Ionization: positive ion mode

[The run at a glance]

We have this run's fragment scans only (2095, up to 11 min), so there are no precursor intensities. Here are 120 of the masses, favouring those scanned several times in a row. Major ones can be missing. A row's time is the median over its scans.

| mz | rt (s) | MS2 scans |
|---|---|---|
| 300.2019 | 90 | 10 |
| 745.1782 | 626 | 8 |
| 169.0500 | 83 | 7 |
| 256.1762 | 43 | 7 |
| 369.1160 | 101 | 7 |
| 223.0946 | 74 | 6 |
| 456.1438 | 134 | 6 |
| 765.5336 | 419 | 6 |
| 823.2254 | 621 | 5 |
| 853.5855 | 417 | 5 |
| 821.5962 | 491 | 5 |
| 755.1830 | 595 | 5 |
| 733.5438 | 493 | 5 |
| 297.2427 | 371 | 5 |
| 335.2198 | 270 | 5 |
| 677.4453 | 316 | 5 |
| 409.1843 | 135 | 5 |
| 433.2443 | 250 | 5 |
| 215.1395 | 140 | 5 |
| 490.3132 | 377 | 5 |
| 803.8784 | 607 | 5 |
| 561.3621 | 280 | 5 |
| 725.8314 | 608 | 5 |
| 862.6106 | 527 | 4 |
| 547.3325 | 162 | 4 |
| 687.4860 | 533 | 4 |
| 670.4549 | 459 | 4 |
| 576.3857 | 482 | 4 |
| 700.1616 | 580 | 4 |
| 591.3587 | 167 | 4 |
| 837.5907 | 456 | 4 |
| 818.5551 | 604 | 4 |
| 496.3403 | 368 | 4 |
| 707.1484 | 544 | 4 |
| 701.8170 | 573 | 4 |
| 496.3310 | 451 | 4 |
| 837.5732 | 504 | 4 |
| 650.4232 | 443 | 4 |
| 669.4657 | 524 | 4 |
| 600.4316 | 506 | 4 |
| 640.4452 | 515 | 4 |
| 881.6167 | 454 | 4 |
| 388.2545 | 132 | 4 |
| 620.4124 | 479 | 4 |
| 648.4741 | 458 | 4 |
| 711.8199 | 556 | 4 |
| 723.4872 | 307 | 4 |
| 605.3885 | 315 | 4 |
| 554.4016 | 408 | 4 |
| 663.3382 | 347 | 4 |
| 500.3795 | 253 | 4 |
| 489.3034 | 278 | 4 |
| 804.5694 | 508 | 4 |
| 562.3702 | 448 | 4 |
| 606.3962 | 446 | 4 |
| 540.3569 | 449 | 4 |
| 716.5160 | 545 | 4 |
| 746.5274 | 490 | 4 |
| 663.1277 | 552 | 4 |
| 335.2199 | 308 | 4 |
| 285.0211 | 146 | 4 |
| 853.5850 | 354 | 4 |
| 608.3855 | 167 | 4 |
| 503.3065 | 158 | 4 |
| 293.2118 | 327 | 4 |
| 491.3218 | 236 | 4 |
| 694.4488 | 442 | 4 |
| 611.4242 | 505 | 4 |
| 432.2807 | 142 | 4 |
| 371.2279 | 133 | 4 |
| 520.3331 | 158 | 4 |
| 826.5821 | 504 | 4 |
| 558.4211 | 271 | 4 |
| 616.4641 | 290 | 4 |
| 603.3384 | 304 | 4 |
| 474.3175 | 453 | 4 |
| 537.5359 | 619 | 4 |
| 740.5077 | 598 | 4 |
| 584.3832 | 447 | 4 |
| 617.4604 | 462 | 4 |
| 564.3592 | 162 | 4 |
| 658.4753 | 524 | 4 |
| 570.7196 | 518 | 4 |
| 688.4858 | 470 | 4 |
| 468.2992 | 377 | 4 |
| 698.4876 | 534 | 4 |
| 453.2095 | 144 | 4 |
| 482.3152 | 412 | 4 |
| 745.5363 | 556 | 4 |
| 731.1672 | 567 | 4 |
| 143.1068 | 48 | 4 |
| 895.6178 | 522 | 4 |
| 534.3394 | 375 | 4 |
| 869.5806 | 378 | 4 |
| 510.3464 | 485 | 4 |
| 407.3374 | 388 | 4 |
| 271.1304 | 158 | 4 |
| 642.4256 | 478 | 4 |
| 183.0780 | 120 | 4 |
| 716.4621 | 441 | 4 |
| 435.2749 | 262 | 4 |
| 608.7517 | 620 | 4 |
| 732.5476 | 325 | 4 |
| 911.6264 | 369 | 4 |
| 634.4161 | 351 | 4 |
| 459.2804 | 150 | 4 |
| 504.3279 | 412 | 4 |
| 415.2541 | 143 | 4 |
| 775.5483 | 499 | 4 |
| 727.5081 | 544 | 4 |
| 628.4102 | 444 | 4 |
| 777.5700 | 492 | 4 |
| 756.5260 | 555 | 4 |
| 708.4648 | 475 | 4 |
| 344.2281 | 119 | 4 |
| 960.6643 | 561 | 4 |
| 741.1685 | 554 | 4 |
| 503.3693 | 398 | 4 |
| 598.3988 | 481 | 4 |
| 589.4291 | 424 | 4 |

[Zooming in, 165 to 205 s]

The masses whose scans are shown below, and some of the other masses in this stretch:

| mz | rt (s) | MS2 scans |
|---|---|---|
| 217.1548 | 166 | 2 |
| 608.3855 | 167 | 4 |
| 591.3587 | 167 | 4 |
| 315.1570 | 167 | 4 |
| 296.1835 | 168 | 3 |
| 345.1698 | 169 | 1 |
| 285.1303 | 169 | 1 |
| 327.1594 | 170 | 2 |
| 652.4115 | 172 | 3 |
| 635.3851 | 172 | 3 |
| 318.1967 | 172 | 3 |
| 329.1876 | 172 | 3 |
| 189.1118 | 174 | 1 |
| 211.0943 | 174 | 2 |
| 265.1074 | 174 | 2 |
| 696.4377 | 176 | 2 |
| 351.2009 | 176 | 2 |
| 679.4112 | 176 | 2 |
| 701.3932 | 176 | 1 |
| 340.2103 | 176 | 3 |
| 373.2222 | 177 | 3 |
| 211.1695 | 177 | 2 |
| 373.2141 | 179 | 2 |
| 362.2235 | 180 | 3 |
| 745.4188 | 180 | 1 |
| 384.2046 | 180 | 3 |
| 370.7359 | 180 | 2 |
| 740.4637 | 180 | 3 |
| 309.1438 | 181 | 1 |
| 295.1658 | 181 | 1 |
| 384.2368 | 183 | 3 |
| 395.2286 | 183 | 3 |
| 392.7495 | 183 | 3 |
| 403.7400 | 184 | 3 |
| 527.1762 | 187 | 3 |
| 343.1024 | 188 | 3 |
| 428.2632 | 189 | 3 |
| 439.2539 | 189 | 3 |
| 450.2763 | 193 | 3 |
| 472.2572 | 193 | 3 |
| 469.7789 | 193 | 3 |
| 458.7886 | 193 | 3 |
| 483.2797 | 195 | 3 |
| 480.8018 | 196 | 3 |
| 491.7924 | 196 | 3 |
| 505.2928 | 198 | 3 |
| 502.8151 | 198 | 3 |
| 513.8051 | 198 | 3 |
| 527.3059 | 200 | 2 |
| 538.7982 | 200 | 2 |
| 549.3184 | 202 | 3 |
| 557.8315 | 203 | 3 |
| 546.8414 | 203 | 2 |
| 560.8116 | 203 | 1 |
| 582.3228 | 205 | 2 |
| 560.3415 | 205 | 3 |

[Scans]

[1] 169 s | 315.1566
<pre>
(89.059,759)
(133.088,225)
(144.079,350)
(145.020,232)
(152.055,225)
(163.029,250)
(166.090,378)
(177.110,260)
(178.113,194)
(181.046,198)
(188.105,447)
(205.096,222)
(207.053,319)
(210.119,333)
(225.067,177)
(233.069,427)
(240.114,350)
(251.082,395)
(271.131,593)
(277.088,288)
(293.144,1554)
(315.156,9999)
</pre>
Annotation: Best ion formula, uncertain: C17H24NaO4+. A better scan would help confirm this.

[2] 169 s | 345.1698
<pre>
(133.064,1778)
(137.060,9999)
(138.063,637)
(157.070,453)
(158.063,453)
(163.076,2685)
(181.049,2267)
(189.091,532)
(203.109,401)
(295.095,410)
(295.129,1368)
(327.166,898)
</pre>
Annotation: Composition C20H25O5+; not identified further. A better scan would help confirm this. Confidence 0.98.
Ranked candidates:
- 3,4-Divanillyltetrahydrofuran, COc1cc(CC2COCC2Cc2ccc(O)c(OC)c2)ccc1O as [M+H]+ (7%)
- Secoisolariciresinol, COc1cc(CC(CO)C(CO)Cc2ccc(O)c(OC)c2)ccc1O as [M+H-H2O]+ (5%)
- other (88%)
Peak assignments:
- 189.091 C12H13O2+
- 181.049 C9H9O4+
- 163.076 C10H11O2+
- 137.060 C8H9O2+
- 133.064 C9H9O+

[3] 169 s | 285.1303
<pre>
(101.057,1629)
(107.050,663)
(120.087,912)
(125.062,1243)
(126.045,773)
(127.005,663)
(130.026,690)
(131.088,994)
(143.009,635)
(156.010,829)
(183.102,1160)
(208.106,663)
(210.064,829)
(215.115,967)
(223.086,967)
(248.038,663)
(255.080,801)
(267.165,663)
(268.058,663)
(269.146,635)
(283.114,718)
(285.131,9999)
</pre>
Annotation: Composition C12H22NaO6+; not identified further. This ion alone may not settle the call.

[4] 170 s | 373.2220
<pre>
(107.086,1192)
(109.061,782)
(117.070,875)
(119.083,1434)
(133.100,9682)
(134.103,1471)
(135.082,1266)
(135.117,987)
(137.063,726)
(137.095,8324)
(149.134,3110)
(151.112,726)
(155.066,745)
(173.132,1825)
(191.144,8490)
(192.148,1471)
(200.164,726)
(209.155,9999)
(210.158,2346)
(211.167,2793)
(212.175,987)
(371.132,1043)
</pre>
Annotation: Composition C19H33O7+; not identified further. A better scan would help confirm this.

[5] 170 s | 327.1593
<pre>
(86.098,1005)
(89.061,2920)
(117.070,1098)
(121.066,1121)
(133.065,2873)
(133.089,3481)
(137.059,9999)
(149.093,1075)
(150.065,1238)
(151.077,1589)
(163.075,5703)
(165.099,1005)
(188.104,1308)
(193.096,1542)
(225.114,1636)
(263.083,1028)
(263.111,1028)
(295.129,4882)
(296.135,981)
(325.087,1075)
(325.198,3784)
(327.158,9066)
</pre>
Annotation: Fragments with one fitting formula: 117.070 C9H9+.

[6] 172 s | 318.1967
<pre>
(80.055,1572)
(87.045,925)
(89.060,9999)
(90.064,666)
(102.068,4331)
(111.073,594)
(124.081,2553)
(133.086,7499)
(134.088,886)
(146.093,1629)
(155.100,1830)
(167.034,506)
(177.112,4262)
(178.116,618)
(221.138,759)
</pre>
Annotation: Fragments with one fitting formula: 89.060 C4H9O2+, 87.045 C4H7O2+.

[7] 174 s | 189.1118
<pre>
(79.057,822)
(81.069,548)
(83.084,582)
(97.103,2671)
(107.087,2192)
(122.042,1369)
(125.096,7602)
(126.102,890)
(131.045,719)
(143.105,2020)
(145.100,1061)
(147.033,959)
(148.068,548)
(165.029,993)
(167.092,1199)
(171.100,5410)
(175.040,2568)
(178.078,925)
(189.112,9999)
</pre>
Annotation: Composition C9H17O4+; not identified further. A better scan would help confirm this.

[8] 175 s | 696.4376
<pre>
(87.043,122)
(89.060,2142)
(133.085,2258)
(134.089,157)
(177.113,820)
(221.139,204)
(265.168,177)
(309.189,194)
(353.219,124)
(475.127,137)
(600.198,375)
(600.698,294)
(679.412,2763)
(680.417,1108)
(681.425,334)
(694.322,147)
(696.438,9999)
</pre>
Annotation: [M+NH4]+ of C30H62O16, probably HO-PEG15-OH, OCCOCCOCCOCCOCCOCCOCCOCCOCCOCCOCCOCCOCCOCCOCCO. Confidence 0.74.
Ranked candidates for C30H62O16 [M+NH4]+:
- HO-PEG15-OH, OCCOCCOCCOCCOCCOCCOCCOCCOCCOCCOCCOCCOCCOCCOCCO (74%)
- other (26%)
Peak assignments:
- 696.438 C30H66NO16+ precursor
- 679.412 C30H63O16+ (loss of NH3)
- 309.189 C14H29O7+ (piece *CCOCCOCCOCCOCCOCCOCCO)
- 221.139 C10H21O5+ (piece *CCOCCOCCOCCOCCO)
- 177.113 C8H17O4+ (piece *CCOCCOCCOCCO)
- 133.085 C6H13O3+ (piece *CCOCCOCCO)
- 89.060 C4H9O2+ (piece *CCOCCO)
- 87.043 C4H7O2+

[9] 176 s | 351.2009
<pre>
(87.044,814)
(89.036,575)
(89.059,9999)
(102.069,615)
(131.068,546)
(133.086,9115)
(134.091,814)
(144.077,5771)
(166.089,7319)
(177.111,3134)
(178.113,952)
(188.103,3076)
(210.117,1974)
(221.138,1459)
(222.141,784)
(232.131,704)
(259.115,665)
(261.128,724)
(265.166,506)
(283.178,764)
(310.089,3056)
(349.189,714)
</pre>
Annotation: Fragments with one fitting formula: 133.086 C6H13O3+, 89.059 C4H9O2+, 87.044 C4H7O2+.

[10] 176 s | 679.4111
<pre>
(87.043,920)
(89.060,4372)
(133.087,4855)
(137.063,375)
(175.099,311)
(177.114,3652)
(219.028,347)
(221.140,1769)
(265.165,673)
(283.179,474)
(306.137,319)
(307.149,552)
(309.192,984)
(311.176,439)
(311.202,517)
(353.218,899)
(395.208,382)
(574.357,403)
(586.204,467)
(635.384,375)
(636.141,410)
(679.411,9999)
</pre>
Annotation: Appears at about the same time as scan 8, and together they fit one molecule, C30H62O16, as [M+NH4]+ there and [M+H]+ here. [M+H]+ of C30H62O16, probably HO-PEG15-OH, OCCOCCOCCOCCOCCOCCOCCOCCOCCOCCOCCOCCOCCOCCOCCO. A better scan would help confirm this. Confidence 0.86.
Ranked candidates for C30H62O16 [M+H]+:
- HO-PEG15-OH, OCCOCCOCCOCCOCCOCCOCCOCCOCCOCCOCCOCCOCCOCCOCCO (86%)
- other (14%)
Peak assignments:
- 679.411 C30H63O16+ precursor
- 635.384 C28H59O15+ (loss of C2H4O)
- 353.218 C16H33O8+ (piece *CCOCCOCCOCCOCCOCCOCCOCCO)
- 307.149 C24H19+
- 265.165 C12H25O6+ (piece *CCOCCOCCOCCOCCOCCO)
- 219.028 C11H7O5+
- 133.087 C6H13O3+ (piece *CCOCCOCCO)
- 89.060 C4H9O2+ (piece *CCOCCO)

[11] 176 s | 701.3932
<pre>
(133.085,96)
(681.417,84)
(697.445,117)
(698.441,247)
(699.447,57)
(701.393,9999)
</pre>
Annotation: Appears at about the same time as scan 8, and together they fit one molecule, C30H62O16, as [M+NH4]+ there and [M+Na]+ here. The ion is then C30H62NaO16+.

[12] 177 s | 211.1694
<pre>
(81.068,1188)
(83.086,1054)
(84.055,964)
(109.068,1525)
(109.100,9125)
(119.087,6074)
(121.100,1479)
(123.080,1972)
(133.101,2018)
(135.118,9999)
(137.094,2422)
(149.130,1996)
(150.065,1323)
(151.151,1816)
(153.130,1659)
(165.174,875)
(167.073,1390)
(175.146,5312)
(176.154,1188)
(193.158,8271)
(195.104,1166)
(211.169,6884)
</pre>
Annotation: Composition C13H23O2+; not identified further. A better scan would help confirm this.

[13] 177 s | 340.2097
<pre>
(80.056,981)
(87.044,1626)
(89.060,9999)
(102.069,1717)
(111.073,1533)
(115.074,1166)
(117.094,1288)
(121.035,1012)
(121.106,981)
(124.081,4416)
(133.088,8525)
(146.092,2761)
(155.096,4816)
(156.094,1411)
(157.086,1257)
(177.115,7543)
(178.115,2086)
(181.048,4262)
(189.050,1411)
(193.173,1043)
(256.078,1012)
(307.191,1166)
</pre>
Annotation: Tentative formulas, best first: C14H26N7O3+, score 0.24. Fragments with one fitting formula: 157.086 C8H13O3+, 146.092 C5H12N3O2+, 89.060 C4H9O2+, 87.044 C4H7O2+.

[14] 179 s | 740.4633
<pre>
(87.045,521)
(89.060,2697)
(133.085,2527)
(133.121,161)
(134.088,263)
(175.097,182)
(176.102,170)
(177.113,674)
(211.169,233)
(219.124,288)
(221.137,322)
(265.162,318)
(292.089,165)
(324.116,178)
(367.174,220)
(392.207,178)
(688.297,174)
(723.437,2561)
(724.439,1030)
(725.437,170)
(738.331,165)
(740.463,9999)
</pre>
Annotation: Tentatively HO-PEG16-OH, OCCOCCOCCOCCOCCOCCOCCOCCOCCOCCOCCOCCOCCOCCOCCOCCO (C32H66O17, [M+NH4]+). Confidence 0.65.
Ranked candidates for C32H66O17 [M+NH4]+:
- HO-PEG16-OH, OCCOCCOCCOCCOCCOCCOCCOCCOCCOCCOCCOCCOCCOCCOCCOCCO (65%)
- other (35%)
Peak assignments:
- 740.463 C32H70NO17+ precursor
- 723.437 C32H67O17+ (loss of NH3)
- 392.207 C21H30NO6+
- 367.174 C19H27O7+
- 221.137 C10H21O5+
- 219.124 C13H17NO2+•
- 211.169 C13H23O2+
- 133.085 C6H13O3+
- 89.060 C4H9O2+

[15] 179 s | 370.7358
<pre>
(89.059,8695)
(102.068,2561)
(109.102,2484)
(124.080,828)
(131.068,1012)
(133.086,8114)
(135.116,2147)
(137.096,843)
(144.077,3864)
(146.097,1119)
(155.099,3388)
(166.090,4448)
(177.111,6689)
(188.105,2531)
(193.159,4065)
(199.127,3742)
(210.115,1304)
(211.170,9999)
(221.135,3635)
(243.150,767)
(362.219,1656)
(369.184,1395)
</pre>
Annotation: Fragments with one fitting formula: 146.097 C10H12N+, 137.096 C9H13O+, 133.086 C6H13O3+, 89.059 C4H9O2+.

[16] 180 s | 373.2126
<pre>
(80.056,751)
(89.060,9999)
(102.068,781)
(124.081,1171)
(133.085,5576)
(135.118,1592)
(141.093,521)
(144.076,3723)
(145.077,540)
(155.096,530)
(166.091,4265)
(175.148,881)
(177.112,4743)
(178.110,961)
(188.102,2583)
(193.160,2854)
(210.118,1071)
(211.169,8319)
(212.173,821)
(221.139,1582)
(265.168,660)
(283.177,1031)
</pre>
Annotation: Fragments with one fitting formula: 144.076 C5H10N3O2+, 89.060 C4H9O2+.

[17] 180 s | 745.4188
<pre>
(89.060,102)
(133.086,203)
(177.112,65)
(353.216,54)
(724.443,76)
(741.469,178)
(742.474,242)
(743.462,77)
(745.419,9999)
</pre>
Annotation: Comes out with scan 14, and the two masses fit one molecule, C32H66O17, as [M+NH4]+ there and [M+Na]+ here. The ion is then C32H66NaO17+.

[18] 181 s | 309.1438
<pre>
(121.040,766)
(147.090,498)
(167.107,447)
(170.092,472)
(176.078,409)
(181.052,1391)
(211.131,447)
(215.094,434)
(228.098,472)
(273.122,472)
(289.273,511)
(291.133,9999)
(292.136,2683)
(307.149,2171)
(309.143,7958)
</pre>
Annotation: Ion C15H21N2O5+, likely [M+H]+ of C15H20N2O5; structure open. A better scan would help confirm this. Confidence 0.76.
Peak assignments:
- 309.143 C15H21N2O5+ precursor
- 291.133 C15H19N2O4+ (loss of H2O)
- 273.122 C15H17N2O3+ (loss of 2 H2O)
- 181.052 C12H7NO+•
- 121.040 C6H5N2O+

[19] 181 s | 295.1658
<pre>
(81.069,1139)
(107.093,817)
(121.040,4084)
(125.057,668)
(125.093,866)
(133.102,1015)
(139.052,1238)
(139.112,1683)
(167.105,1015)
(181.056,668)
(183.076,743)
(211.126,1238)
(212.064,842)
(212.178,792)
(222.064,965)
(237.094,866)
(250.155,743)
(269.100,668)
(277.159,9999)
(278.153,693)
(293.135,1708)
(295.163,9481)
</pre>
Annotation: Best ion formula, uncertain: C15H23N2O4+. A better scan would help confirm this.

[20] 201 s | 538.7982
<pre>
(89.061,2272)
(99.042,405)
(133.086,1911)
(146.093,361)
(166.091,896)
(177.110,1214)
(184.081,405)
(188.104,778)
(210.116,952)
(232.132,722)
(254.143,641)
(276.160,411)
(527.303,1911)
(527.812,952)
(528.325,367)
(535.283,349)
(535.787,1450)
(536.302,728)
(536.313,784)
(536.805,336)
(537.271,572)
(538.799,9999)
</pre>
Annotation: Fragments with one fitting formula: 133.086 C6H13O3+.

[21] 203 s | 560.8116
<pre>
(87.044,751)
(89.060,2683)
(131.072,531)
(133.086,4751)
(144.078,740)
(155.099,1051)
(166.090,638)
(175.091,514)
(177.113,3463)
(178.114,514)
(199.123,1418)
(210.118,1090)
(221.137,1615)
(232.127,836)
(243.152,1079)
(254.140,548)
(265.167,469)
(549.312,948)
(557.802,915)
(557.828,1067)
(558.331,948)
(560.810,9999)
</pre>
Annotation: Fragments with one fitting formula: 133.086 C6H13O3+, 89.060 C4H9O2+, 87.044 C4H7O2+.

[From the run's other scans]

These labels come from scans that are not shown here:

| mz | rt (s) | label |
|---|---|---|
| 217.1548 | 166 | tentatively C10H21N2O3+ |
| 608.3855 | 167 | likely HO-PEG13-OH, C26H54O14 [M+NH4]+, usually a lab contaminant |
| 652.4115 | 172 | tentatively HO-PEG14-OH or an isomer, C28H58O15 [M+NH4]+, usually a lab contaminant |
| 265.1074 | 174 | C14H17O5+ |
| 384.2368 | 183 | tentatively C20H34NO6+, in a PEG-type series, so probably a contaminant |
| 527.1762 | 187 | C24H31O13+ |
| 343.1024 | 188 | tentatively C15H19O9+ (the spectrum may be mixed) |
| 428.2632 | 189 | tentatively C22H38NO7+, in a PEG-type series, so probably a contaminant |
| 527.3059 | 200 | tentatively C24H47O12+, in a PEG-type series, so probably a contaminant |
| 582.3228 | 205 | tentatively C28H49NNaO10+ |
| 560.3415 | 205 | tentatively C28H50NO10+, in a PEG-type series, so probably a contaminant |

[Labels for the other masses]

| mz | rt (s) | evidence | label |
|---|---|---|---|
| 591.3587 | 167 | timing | probably [M+H]+ of the molecule that gives 608.3855 (likely HO-PEG13-OH), usually a lab contaminant |
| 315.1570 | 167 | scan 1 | tentatively C17H24NaO4+, in a PEG-type series, so probably a contaminant |
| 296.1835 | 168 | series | likely a PEG-type polymer or detergent, one of a series with steps of C2H4O |
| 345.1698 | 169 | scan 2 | probably C20H25O5+ |
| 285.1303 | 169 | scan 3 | probably C12H22NaO6+ |
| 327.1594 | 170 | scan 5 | no label |
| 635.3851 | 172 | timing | probably [M+H]+ of the molecule that gives 652.4115 (tentatively HO-PEG14-OH or an isomer), usually a lab contaminant |
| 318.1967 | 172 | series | likely a PEG-type polymer or detergent, one of a series with steps of C2H4O |
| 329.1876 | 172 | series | likely a PEG-type polymer or detergent, one of a series with steps of C2H4O |
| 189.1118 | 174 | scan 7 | probably C9H17O4+ |
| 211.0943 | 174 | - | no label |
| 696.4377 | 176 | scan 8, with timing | probably [M+NH4]+ of the molecule that gives 679.4112 (likely HO-PEG15-OH), usually a lab contaminant |
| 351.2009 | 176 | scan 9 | no label |
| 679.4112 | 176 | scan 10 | likely HO-PEG15-OH, C30H62O16 [M+H]+, usually a lab contaminant |
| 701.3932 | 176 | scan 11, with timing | probably [M+Na]+ of the molecule that gives 679.4112 (likely HO-PEG15-OH), usually a lab contaminant |
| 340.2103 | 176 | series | likely a PEG-type polymer or detergent, one of a series with steps of C2H4O |
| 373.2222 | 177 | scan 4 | probably C19H33O7+ |
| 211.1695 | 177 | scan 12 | probably C13H23O2+ |
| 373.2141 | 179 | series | likely a PEG-type polymer or detergent, one of a series with steps of C2H4O |
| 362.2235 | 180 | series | likely a PEG-type polymer or detergent, one of a series with steps of C2H4O |
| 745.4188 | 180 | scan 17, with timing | probably [M+Na]+ of the molecule that gives 740.4637 (tentatively HO-PEG16-OH), usually a lab contaminant |
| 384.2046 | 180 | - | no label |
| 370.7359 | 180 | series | likely a PEG-type polymer or detergent, one of a series with steps of C2H4O |
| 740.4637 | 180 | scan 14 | tentatively HO-PEG16-OH, C32H66O17 [M+NH4]+, usually a lab contaminant |
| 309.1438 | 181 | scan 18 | probably C15H20N2O5 [M+H]+ |
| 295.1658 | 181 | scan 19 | tentatively C15H23N2O4+ |
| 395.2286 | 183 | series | likely a PEG-type polymer or detergent, one of a series with steps of C2H4O |
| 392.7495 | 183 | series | likely a PEG-type polymer or detergent, one of a series with steps of C2H4O |
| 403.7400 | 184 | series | likely a PEG-type polymer or detergent, one of a series with steps of C2H4O |
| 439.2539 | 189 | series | likely a PEG-type polymer or detergent, one of a series with steps of C2H4O |
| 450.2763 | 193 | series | likely a PEG-type polymer or detergent, one of a series with steps of C2H4O |
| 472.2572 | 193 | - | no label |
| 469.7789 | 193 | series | likely a PEG-type polymer or detergent, one of a series with steps of C2H4O |
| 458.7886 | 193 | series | likely a PEG-type polymer or detergent, one of a series with steps of C2H4O |
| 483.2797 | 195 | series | likely a PEG-type polymer or detergent, one of a series with steps of C2H4O |
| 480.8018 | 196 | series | likely a PEG-type polymer or detergent, one of a series with steps of C2H4O |
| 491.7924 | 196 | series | likely a PEG-type polymer or detergent, one of a series with steps of C2H4O |
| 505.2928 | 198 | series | likely a PEG-type polymer or detergent, one of a series with steps of C2H4O |
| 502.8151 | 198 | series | likely a PEG-type polymer or detergent, one of a series with steps of C2H4O |
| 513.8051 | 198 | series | likely a PEG-type polymer or detergent, one of a series with steps of C2H4O |
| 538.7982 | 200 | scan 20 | no label |
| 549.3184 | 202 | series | likely a PEG-type polymer or detergent, one of a series with steps of C2H4O |
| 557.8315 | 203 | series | likely a PEG-type polymer or detergent, one of a series with steps of C2H4O |
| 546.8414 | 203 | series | likely a PEG-type polymer or detergent, one of a series with steps of C2H4O |
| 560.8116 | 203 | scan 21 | no label |

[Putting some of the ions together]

- At 167 s, 2 masses probably come from one molecule, likely HO-PEG13-OH (C26H54O14), usually a lab contaminant: 608.3855 [M+NH4]+ and 591.3587 [M+H]+.
- At 172 s, 2 masses probably come from one molecule, tentatively HO-PEG14-OH or an isomer (C28H58O15), usually a lab contaminant: 652.4115 [M+NH4]+ and 635.3851 [M+H]+.
- At 176 s, 3 masses probably come from one molecule, likely HO-PEG15-OH (C30H62O16), usually a lab contaminant: 679.4112 [M+H]+, 701.3932 [M+Na]+ and 696.4377 [M+NH4]+.
- At 180 s, 2 masses probably come from one molecule, tentatively HO-PEG16-OH (C32H66O17), usually a lab contaminant: 740.4637 [M+NH4]+ and 745.4188 [M+Na]+.